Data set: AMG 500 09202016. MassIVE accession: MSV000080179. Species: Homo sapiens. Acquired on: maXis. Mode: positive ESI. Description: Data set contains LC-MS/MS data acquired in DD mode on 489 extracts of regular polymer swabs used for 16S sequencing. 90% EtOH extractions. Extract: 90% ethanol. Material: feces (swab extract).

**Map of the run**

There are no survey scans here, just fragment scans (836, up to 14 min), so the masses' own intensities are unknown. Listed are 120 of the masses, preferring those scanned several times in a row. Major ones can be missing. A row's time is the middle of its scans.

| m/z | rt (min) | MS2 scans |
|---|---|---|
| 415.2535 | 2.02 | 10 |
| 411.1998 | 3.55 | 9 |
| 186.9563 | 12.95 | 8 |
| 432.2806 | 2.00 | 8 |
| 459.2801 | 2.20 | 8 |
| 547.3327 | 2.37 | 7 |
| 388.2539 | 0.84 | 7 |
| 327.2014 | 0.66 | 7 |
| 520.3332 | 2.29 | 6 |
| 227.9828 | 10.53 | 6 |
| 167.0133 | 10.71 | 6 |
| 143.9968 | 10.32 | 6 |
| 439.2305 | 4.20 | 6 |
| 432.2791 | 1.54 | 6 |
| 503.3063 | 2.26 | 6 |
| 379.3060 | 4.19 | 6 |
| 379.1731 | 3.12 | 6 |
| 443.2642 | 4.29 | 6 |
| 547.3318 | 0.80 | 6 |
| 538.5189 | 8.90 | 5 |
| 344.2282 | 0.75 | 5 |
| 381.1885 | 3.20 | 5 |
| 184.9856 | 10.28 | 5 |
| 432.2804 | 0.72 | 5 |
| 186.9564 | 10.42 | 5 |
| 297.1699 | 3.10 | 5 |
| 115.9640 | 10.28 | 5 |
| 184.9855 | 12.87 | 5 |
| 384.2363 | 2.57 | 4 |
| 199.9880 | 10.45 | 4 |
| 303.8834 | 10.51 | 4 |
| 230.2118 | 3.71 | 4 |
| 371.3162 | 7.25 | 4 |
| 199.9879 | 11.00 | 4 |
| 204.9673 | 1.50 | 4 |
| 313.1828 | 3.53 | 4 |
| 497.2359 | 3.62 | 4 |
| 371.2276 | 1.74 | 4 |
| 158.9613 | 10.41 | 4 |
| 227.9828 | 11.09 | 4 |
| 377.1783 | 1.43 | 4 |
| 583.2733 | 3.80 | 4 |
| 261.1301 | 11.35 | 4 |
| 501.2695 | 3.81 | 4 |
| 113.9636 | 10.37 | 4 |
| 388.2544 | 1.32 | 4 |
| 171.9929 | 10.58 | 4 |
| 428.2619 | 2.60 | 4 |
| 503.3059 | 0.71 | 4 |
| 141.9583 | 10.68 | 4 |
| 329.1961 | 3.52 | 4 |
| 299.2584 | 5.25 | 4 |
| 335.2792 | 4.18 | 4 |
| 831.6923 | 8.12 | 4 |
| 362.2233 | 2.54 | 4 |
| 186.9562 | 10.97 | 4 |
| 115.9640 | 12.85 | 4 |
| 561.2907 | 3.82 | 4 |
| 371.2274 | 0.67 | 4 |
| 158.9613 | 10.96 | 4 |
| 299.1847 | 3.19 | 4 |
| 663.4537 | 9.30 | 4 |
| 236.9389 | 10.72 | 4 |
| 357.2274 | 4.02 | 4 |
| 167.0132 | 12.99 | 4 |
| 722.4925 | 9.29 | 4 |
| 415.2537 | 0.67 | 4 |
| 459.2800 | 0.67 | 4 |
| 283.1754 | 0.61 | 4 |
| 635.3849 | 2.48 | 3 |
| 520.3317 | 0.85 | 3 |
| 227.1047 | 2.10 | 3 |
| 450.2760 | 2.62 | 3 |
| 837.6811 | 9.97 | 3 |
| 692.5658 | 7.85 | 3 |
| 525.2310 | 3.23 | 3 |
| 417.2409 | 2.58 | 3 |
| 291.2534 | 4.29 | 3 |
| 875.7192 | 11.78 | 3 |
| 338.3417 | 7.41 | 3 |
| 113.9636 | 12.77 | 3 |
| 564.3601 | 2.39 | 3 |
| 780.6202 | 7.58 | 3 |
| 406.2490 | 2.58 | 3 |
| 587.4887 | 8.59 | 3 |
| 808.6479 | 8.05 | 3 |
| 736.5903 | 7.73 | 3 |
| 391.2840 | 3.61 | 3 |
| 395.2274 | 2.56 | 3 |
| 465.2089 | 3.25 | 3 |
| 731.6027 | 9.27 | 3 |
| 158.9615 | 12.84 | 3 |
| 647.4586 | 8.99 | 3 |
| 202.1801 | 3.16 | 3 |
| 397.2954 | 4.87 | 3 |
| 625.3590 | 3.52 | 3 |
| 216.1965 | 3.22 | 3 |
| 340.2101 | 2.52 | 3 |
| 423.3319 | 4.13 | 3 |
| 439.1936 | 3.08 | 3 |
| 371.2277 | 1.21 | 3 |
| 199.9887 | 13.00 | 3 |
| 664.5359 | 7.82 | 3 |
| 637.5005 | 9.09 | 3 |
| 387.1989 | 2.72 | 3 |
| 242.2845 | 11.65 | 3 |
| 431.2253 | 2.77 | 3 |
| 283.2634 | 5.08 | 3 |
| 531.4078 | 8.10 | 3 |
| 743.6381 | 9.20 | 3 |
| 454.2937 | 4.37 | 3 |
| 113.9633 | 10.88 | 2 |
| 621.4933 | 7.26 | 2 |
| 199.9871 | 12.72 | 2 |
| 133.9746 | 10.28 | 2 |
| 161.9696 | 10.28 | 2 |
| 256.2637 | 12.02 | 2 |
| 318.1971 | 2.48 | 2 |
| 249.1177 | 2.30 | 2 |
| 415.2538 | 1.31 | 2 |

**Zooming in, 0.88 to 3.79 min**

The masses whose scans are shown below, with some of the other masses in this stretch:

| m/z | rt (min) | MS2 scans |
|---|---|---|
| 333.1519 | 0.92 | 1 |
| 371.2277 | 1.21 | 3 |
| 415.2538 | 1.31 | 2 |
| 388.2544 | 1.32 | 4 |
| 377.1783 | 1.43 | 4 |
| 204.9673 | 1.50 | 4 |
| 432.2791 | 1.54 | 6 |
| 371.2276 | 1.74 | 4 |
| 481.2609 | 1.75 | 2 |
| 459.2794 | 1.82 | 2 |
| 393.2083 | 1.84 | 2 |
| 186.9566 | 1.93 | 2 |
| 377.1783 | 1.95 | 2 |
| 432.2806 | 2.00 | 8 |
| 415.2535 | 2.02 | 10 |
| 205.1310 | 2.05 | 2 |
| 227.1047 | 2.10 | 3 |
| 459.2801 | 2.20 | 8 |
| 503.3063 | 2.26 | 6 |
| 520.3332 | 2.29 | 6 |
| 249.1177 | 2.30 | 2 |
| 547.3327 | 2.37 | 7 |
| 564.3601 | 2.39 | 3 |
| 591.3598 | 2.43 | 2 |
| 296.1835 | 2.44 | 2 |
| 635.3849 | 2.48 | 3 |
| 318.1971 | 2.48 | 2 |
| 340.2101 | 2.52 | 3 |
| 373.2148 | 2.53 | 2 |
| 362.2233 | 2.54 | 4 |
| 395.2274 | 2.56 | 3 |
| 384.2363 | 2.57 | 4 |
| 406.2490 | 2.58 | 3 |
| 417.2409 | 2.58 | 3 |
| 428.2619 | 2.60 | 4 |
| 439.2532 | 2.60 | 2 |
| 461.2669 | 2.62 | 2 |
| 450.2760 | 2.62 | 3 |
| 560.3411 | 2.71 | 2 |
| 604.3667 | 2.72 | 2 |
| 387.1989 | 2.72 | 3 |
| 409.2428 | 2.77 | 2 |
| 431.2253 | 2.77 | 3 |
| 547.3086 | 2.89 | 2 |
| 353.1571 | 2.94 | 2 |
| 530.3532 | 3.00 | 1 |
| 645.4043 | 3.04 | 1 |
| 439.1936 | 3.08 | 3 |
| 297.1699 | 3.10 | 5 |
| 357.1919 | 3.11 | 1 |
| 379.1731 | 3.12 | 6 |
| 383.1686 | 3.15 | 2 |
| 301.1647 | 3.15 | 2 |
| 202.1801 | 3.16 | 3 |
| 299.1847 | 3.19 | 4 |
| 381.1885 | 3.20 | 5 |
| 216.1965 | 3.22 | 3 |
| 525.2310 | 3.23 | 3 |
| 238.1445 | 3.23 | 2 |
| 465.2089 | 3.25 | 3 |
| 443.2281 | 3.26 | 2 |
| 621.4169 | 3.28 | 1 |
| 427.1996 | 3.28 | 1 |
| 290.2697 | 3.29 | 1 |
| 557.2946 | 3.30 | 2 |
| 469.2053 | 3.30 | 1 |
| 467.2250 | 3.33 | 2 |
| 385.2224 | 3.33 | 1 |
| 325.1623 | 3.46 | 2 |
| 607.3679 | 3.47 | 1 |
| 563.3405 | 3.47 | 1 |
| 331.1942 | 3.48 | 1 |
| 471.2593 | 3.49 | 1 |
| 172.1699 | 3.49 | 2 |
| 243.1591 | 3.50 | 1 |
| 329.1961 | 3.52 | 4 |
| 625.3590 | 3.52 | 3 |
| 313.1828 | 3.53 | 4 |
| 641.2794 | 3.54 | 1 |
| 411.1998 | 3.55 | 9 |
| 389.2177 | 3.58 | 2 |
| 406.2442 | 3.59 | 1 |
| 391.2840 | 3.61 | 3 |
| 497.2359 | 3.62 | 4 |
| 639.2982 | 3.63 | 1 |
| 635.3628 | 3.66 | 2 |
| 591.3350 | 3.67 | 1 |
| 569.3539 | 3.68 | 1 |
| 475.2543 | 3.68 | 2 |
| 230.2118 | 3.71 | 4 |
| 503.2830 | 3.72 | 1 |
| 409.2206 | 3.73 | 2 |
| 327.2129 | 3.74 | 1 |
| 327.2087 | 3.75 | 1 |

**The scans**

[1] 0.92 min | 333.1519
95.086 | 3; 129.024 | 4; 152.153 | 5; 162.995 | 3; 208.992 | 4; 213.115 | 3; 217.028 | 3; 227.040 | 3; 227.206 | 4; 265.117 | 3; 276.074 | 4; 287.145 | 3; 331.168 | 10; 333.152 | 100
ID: Neutral losses: CH2O2 to 287.145. Fragments with one fitting formula: 95.086 C7H11+.

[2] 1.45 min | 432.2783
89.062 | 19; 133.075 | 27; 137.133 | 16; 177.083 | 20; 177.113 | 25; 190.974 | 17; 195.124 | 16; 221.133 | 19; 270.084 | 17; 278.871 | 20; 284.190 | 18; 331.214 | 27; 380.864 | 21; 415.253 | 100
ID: Ion formula probably C18H42NO10+. This scan alone may not settle the call.

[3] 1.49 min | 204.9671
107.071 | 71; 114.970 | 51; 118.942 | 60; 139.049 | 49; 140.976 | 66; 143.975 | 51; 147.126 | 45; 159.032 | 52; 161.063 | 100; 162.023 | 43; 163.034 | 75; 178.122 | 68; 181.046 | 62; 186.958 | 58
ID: No annotation.

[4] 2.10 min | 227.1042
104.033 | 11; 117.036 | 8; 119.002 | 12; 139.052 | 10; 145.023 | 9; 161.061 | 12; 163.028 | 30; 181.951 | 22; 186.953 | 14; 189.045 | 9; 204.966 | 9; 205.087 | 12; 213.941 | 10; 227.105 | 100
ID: Unknown.

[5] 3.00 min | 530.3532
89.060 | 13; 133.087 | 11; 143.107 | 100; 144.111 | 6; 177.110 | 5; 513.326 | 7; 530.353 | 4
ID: Likely CCCCCC(=O)OCCOCCOCCOCCOCCOCCOCCOCCOCCO (C24H48O11, [M+NH4]+). Class: Fatty Acyls.
Candidates for C24H48O11 [M+NH4]+, with the chance of each:
- CCCCCC(=O)OCCOCCOCCOCCOCCOCCOCCOCCOCCO: 71%
- something else: 29%
Annotated peaks:
- m/z 89.060 C4H9O2+ from *CCOCCO
- m/z 143.107 C8H15O2+ from *CCOC(=O)CCCCC
- m/z 513.326 C24H49O11+
- m/z 530.353 C24H52NO11+ precursor

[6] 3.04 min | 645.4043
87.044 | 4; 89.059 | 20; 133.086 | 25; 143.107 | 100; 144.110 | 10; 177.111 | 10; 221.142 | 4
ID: Tentatively CCCCCC(=O)OCCOCCOCCOCCOCCOCCOCCOCCOCCOCCOCCOCCO (C30H60O14, [M+H]+).
Candidates for C30H60O14 [M+H]+, with the chance of each:
- CCCCCC(=O)OCCOCCOCCOCCOCCOCCOCCOCCOCCOCCOCCOCCO: 59%
- something else: 41%
Annotated peaks:
- m/z 87.044 C4H7O2+
- m/z 89.059 C4H9O2+
- m/z 133.086 C6H13O3+
- m/z 143.107 C8H15O2+
- m/z 177.111 C8H17O4+

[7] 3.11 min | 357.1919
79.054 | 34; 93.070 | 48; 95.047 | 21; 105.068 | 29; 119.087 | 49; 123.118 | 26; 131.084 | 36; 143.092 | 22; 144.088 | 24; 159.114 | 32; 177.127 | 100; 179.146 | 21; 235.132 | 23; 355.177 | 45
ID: Ion formula probably C18H29O7+. This scan alone may not settle the call. Some main peaks are unassigned, so the spectrum may be mixed.

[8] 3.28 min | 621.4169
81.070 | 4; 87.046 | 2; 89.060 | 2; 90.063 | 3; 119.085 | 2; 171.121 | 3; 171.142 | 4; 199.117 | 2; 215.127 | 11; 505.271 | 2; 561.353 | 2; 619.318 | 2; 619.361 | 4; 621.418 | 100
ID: Ion formula probably C30H62NaO11+. This ion alone may not settle the call.

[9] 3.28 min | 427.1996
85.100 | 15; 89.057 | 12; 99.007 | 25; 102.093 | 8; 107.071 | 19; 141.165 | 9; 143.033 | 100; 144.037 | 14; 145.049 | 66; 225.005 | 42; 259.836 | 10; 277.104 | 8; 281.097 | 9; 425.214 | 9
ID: Likely formula C18H34O9S ([M+H]+, ion C18H35O9S+). Class: Fatty Acyls. This scan alone may not settle the call.
Candidates for C18H34O9S [M+H]+, with the chance of each:
- CCCCCCCCCCOCCOCCOC(=O)CC(C(=O)O)S(=O)(=O)O (in silico): 8%
- CCCCCCCCCCOCCOCCOC(=O)C(CC(=O)O)S(=O)(=O)O (in silico): 7%
- something else: 85%
Annotated peaks:
- m/z 85.100 C6H13+
- m/z 99.007 C4H3O3+
- m/z 107.071 C4H11O3+
- m/z 143.033 C6H7O4+
- m/z 145.049 C6H9O4+
- m/z 225.005 C6H9O7S+

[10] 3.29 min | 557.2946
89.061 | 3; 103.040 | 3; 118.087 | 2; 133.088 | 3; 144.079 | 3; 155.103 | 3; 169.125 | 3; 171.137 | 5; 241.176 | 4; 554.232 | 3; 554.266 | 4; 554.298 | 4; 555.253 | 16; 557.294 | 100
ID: Fragments with one fitting formula: 118.087 C5H12NO2+, 103.040 C4H7O3+.

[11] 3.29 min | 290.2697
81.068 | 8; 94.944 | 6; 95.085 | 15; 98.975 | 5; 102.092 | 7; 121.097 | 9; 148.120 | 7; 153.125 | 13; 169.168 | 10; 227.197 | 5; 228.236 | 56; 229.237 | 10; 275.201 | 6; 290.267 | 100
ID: Ion formula probably C16H36NO3+. This scan alone may not settle the call.

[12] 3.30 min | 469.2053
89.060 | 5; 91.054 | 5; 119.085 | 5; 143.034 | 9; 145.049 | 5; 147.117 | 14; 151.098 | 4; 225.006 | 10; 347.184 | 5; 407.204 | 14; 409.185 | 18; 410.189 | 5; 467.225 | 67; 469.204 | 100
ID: Ion formula probably C21H34NaO10+. This ion alone may not settle the call.

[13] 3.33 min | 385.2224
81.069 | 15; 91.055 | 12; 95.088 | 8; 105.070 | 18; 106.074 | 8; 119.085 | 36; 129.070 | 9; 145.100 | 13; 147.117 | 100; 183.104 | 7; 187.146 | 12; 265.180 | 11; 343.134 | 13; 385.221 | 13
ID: Likely formula C20H32O7 ([M+H]+, ion C20H33O7+).
Annotated peaks:
- m/z 81.069 C6H9+
- m/z 91.055 C7H7+
- m/z 105.070 C8H9+
- m/z 119.085 C9H11+
- m/z 129.070 C10H9+
- m/z 145.100 C11H13+
- m/z 147.117 C11H15+
- m/z 265.180 C16H25O3+
- m/z 385.221 C20H33O7+ precursor

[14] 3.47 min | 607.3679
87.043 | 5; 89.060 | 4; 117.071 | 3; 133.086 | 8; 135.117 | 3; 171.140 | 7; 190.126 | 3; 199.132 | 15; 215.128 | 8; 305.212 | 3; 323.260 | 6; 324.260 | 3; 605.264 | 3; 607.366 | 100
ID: Ion formula probably C28H56NaO12+. This ion alone may not settle the call.
Annotated peaks:
- m/z 87.043 C4H7O2+
- m/z 89.060 C4H9O2+
- m/z 117.071 C9H9+
- m/z 133.086 C6H13O3+
- m/z 135.117 C10H15+
- m/z 199.132 C11H19O3+
- m/z 215.128 C11H19O4+
- m/z 305.212 C19H29O3+

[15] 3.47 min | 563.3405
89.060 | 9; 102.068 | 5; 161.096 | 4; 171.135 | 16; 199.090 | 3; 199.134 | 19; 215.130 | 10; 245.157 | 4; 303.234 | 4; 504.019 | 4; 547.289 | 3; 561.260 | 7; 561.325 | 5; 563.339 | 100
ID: Fragments with one fitting formula: 89.060 C4H9O2+.

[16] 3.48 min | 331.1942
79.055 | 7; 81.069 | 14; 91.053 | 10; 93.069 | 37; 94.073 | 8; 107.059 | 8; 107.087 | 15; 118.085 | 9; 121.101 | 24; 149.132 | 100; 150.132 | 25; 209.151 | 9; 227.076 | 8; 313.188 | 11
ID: Ion formula probably C17H31O4S+.
Annotated peaks:
- m/z 79.055 C6H7+
- m/z 81.069 C6H9+
- m/z 91.053 C7H7+
- m/z 93.069 C7H9+
- m/z 121.101 C9H13+
- m/z 149.132 C11H17+

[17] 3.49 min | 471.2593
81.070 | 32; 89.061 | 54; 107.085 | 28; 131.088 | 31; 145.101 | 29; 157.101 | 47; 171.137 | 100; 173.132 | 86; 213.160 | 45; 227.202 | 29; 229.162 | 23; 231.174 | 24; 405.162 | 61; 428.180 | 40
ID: Ion formula C24H39O9+; adduct and structure open. This scan alone may not settle the call.

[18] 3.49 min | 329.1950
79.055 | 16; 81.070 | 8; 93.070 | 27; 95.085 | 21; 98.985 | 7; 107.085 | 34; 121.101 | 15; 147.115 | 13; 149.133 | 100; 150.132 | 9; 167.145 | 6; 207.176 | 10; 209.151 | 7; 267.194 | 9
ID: Likely formula C17H28O6 ([M+H]+, ion C17H29O6+). Class: Carboxylic acids and derivatives.
Annotated peaks:
- m/z 79.055 C6H7+
- m/z 81.070 C6H9+
- m/z 93.070 C7H9+
- m/z 95.085 C7H11+
- m/z 107.085 C8H11+
- m/z 121.101 C9H13+
- m/z 149.133 C11H17+
- m/z 267.194 C16H27O3+

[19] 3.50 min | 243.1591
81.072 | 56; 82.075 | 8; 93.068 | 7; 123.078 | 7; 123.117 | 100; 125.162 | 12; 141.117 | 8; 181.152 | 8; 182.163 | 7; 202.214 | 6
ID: Likely formula C13H22O4 ([M+H]+, ion C13H23O4+). This scan alone may not settle the call.
Annotated peaks:
- m/z 123.117 C9H15+

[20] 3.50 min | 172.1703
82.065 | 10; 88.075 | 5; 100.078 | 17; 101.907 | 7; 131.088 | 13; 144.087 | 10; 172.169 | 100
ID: Ion formula probably C10H22NO+. This scan alone may not settle the call.

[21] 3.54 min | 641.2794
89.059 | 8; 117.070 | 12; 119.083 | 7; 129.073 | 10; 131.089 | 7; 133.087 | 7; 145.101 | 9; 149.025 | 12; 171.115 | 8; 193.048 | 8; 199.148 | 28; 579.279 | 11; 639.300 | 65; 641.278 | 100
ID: Fragments with one fitting formula: 145.101 C11H13+, 133.087 C6H13O3+, 117.070 C9H9+, 89.059 C4H9O2+.

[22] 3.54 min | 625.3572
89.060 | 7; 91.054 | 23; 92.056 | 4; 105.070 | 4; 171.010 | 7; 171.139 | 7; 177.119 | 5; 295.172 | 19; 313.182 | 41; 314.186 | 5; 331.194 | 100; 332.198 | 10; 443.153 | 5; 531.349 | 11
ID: Ion formula probably C34H57O6S2+. Class: Benzene and substituted derivatives.
Annotated peaks:
- m/z 91.054 C7H7+
- m/z 105.070 C8H9+
- m/z 171.010 C7H7O3S+
- m/z 171.139 C10H19O2+
- m/z 295.172 C17H27O2S+
- m/z 313.182 C17H29O3S+
- m/z 331.194 C17H31O4S+
- m/z 443.153 C21H31O6S2+

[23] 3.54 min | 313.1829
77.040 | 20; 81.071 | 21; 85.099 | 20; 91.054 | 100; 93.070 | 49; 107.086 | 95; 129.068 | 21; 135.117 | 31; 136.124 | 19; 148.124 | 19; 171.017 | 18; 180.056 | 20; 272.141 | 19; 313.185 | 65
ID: Fragments with one fitting formula: 135.117 C10H15+, 107.086 C8H11+, 93.070 C7H9+, 91.054 C7H7+, 81.071 C6H9+.

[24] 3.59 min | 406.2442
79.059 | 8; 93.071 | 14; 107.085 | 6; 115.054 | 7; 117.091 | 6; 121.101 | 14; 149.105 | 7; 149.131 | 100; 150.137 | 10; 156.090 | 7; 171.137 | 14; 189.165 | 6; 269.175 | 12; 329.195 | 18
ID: Likely formula C19H32O8 ([M+NH4]+, ion C19H36NO8+). This scan alone may not settle the call.
Annotated peaks:
- m/z 107.085 C8H11+
- m/z 115.054 C9H7+
- m/z 117.091 C6H13O2+
- m/z 121.101 C9H13+
- m/z 149.131 C11H17+
- m/z 171.137 C10H19O2+
- m/z 269.175 C15H25O4+
- m/z 329.195 C17H29O6+

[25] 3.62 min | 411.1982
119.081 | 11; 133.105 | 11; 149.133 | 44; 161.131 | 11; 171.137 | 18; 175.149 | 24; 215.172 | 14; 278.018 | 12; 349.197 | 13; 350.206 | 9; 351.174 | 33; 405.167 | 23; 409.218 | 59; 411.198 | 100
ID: Appears at about the same time as scan 24, and together they fit one molecule, C19H32O8, as [M+NH4]+ there and [M+Na]+ here. That would make the ion C19H32NaO8+.

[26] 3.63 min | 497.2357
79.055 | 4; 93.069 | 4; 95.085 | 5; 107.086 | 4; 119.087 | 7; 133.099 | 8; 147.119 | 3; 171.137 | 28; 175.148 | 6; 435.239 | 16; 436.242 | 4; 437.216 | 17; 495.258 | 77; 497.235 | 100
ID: Ion formula probably C25H37O10+. This scan alone may not settle the call.

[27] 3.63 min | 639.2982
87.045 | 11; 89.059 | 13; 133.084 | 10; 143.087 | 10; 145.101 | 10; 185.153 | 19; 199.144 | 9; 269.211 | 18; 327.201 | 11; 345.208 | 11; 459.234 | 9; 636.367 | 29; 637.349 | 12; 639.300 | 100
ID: Neutral losses: C6H12O6 to 459.234. Fragments with one fitting formula: 145.101 C11H13+, 89.059 C4H9O2+, 87.045 C4H7O2+.

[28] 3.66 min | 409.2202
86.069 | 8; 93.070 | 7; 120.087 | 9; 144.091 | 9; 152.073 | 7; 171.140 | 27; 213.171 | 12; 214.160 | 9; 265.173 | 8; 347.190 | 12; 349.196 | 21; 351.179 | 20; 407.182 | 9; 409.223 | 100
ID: Fragments with one fitting formula: 93.070 C7H9+.

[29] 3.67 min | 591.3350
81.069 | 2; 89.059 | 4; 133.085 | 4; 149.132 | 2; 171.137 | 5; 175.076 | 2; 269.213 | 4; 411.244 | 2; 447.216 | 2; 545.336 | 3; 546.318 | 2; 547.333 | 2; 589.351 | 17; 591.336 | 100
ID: Fragments with one fitting formula: 149.132 C11H17+, 89.059 C4H9O2+, 81.069 C6H9+.

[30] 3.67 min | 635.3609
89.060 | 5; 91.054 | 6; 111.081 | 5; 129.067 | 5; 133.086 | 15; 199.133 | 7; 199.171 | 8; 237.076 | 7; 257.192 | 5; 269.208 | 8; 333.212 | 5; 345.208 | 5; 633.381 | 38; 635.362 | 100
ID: Fragments with one fitting formula: 133.086 C6H13O3+, 111.081 C7H11O+, 91.054 C7H7+, 89.060 C4H9O2+.

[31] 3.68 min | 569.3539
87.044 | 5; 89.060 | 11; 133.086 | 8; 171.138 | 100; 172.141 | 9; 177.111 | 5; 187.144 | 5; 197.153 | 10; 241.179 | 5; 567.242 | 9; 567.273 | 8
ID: Ion formula probably C27H53O12+.
Annotated peaks:
- m/z 87.044 C4H7O2+
- m/z 89.060 C4H9O2+
- m/z 133.086 C6H13O3+
- m/z 171.138 C10H19O2+
- m/z 177.111 C8H17O4+
- m/z 197.153 C12H21O2+
- m/z 241.179 C14H25O3+

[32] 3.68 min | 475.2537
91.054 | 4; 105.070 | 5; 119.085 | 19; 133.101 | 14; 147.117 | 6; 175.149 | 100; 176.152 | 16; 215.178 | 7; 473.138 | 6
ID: Ion formula probably C23H39O10+. This scan alone may not settle the call.
Annotated peaks:
- m/z 91.054 C7H7+
- m/z 105.070 C8H9+
- m/z 119.085 C9H11+
- m/z 133.101 C10H13+
- m/z 147.117 C11H15+
- m/z 175.149 C13H19+
- m/z 215.178 C16H23+

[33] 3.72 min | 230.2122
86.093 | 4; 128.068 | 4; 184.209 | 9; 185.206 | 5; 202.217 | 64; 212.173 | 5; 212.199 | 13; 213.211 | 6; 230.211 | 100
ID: Likely formula C13H27NO2 ([M+H]+, ion C13H28NO2+). This scan alone may not settle the call.
Annotated peaks:
- m/z 202.217 C12H28NO+
- m/z 212.199 C13H26NO+
- m/z 230.211 C13H28NO2+ precursor

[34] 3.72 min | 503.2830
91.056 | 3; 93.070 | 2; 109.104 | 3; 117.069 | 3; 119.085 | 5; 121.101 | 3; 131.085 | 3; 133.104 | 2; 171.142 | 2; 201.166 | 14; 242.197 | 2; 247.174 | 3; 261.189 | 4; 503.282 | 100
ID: Fragments with one fitting formula: 131.085 C10H11+, 121.101 C9H13+, 119.085 C9H11+, 117.069 C9H9+, 93.070 C7H9+.

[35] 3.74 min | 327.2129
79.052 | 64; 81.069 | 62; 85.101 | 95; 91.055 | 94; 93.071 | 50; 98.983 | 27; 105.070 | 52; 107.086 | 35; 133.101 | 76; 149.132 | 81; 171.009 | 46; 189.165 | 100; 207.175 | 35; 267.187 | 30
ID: Fragments with one fitting formula: 149.132 C11H17+, 133.101 C10H13+, 107.086 C8H11+, 105.070 C8H9+, 91.055 C7H7+, 85.101 C6H13+.

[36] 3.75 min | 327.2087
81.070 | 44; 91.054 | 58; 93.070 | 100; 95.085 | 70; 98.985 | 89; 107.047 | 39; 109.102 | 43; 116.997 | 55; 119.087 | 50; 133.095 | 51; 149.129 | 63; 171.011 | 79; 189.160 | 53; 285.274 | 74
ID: Fragments with one fitting formula: 95.085 C7H11+, 93.070 C7H9+, 91.054 C7H7+, 81.070 C6H9+.

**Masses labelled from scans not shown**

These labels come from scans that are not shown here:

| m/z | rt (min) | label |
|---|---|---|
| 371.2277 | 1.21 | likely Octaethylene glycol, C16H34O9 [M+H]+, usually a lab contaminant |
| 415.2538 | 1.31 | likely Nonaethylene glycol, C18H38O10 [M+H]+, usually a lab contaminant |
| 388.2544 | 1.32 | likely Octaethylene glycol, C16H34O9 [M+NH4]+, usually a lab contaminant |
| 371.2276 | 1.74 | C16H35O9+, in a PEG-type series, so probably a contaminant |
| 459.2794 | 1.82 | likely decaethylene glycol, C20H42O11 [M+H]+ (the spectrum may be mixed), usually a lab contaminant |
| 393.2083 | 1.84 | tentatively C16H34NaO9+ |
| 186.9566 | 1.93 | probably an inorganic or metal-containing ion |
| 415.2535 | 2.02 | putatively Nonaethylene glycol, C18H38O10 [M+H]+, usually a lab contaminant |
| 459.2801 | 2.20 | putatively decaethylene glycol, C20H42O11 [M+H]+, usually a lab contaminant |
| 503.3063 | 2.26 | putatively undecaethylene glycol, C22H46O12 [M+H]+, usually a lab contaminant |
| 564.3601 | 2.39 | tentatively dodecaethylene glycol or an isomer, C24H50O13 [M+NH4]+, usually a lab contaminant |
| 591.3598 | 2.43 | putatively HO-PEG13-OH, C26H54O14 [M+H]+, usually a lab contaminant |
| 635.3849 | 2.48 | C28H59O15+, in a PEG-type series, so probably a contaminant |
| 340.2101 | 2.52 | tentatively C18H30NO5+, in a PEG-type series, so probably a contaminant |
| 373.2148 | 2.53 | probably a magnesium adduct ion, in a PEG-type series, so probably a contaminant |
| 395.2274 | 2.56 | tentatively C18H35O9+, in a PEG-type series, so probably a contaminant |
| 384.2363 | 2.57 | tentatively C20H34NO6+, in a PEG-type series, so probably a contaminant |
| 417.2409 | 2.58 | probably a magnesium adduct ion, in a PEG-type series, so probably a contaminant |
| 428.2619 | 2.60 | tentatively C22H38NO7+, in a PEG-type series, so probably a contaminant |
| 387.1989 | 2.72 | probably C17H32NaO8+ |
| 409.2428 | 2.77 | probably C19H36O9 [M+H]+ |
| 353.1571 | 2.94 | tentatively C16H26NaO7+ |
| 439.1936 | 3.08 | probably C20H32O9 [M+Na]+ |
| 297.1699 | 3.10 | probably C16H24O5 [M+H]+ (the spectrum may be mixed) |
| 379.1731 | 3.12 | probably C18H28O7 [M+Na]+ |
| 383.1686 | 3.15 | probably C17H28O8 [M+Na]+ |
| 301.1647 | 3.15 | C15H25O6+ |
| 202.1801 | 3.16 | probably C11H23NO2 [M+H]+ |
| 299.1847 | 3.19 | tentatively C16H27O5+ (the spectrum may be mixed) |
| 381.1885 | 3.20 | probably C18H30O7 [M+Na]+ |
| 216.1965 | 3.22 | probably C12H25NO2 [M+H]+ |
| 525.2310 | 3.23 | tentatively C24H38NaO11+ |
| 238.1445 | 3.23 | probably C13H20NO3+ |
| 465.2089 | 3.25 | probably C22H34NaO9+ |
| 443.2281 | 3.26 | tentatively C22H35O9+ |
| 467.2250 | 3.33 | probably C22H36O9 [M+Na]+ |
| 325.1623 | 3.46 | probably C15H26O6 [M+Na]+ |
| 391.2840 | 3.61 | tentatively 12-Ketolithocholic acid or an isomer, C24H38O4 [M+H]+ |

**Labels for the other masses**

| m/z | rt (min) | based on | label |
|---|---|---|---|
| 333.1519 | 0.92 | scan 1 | unknown |
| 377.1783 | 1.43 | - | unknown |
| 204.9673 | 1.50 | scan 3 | unknown |
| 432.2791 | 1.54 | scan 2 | tentatively C18H42NO10+ |
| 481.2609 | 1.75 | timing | probably [M+Na]+ of the molecule that gives 459.2794 (likely decaethylene glycol), usually a lab contaminant |
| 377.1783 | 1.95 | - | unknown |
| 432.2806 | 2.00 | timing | probably [M+NH4]+ of the molecule that gives 415.2535 (putatively Nonaethylene glycol), usually a lab contaminant |
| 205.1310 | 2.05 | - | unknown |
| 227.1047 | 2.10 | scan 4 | unknown |
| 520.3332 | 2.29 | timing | probably [M+NH4]+ of the molecule that gives 503.3063 (putatively undecaethylene glycol), usually a lab contaminant |
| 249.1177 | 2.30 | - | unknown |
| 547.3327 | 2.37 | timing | probably [M+H]+ of the molecule that gives 564.3601 (tentatively dodecaethylene glycol or an isomer), usually a lab contaminant |
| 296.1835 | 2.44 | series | probably an ethoxylated polymer, in a series with steps of C2H4O |
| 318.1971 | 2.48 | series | probably an ethoxylated polymer, in a series with steps of C2H4O |
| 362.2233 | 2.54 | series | probably an ethoxylated polymer, in a series with steps of C2H4O |
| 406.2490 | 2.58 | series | probably an ethoxylated polymer, in a series with steps of C2H4O |
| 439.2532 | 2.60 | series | probably an ethoxylated polymer, in a series with steps of C2H4O |
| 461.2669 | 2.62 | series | probably an ethoxylated polymer, in a series with steps of C2H4O |
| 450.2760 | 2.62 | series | probably an ethoxylated polymer, in a series with steps of C2H4O |
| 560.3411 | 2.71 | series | probably an ethoxylated polymer, in a series with steps of C2H4O |
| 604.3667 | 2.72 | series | probably an ethoxylated polymer, in a series with steps of C2H4O |
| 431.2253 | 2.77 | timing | probably [M+Na]+ of the molecule that gives 409.2428 (C19H36O9) |
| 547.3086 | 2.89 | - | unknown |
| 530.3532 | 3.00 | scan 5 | likely CCCCCC(=O)OCCOCCOCCOCCOCCOCCOCCOCCOCCO, C24H48O11 [M+NH4]+, usually a lab contaminant |
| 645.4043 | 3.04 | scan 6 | tentatively CCCCCC(=O)OCCOCCOCCOCCOCCOCCOCCOCCOCCOCCOCCOCCO, C30H60O14 [M+H]+, usually a lab contaminant |
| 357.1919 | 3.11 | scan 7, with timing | probably [M+H]+ of the molecule that gives 379.1731 (C18H28O7) |
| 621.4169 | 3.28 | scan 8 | tentatively C30H62NaO11+ |
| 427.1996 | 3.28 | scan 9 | probably C18H34O9S [M+H]+ |
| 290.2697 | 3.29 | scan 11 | tentatively C16H36NO3+ |
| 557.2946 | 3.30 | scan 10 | unknown |
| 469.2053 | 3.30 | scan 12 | tentatively C21H34NaO10+ |
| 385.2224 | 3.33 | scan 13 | probably C20H32O7 [M+H]+ |
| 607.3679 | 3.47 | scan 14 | tentatively C28H56NaO12+ |
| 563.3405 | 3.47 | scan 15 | unknown |
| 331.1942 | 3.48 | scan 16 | tentatively C17H31O4S+ |
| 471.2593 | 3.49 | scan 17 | probably C24H39O9+ |
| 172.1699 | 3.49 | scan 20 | tentatively C10H22NO+ |
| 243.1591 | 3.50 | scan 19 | probably C13H22O4 [M+H]+ |
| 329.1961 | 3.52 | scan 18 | probably C17H28O6 [M+H]+ |
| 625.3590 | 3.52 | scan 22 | tentatively C34H57O6S2+ |
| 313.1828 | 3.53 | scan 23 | unknown |
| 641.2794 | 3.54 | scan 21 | unknown |
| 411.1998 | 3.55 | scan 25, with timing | probably [M+Na]+ of the molecule that gives 406.2442 (C19H32O8) |
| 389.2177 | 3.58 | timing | probably [M+H]+ of the molecule that gives 406.2442 (C19H32O8) |
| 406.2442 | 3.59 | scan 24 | probably C19H32O8 [M+NH4]+ |
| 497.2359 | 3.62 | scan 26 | tentatively C25H37O10+ |
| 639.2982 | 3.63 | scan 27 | unknown |
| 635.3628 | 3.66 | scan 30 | unknown |
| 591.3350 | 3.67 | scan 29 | unknown |
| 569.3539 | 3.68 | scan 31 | tentatively C27H53O12+ |
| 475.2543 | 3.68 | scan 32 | tentatively C23H39O10+ |
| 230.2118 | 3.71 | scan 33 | probably C13H27NO2 [M+H]+ |
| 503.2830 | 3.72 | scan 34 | unknown |
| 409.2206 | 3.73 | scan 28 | unknown |
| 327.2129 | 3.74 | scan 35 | unknown |
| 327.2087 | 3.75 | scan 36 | unknown |

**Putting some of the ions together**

- At 1.82 min, 2 masses probably come from one molecule, likely decaethylene glycol (C20H42O11), usually a lab contaminant: 459.2794 [M+H]+ and 481.2609 [M+Na]+.
- At 2.02 min, 2 masses probably come from one molecule, putatively Nonaethylene glycol (C18H38O10), usually a lab contaminant: 415.2535 [M+H]+ and 432.2806 [M+NH4]+.
- At 2.26 min, 2 masses probably come from one molecule, putatively undecaethylene glycol (C22H46O12), usually a lab contaminant: 503.3063 [M+H]+ and 520.3332 [M+NH4]+.
- At 2.39 min, 2 masses probably come from one molecule, tentatively dodecaethylene glycol or an isomer (C24H50O13), usually a lab contaminant: 564.3601 [M+NH4]+ and 547.3327 [M+H]+.
- At 2.77 min, 2 masses probably come from one molecule, C19H36O9: 409.2428 [M+H]+ and 431.2253 [M+Na]+.
- At 3.12 min, 2 masses probably come from one molecule, C18H28O7: 379.1731 [M+Na]+ and 357.1919 [M+H]+.
- At 3.59 min, 3 masses probably come from one molecule, C19H32O8: 406.2442 [M+NH4]+, 389.2177 [M+H]+ and 411.1998 [M+Na]+.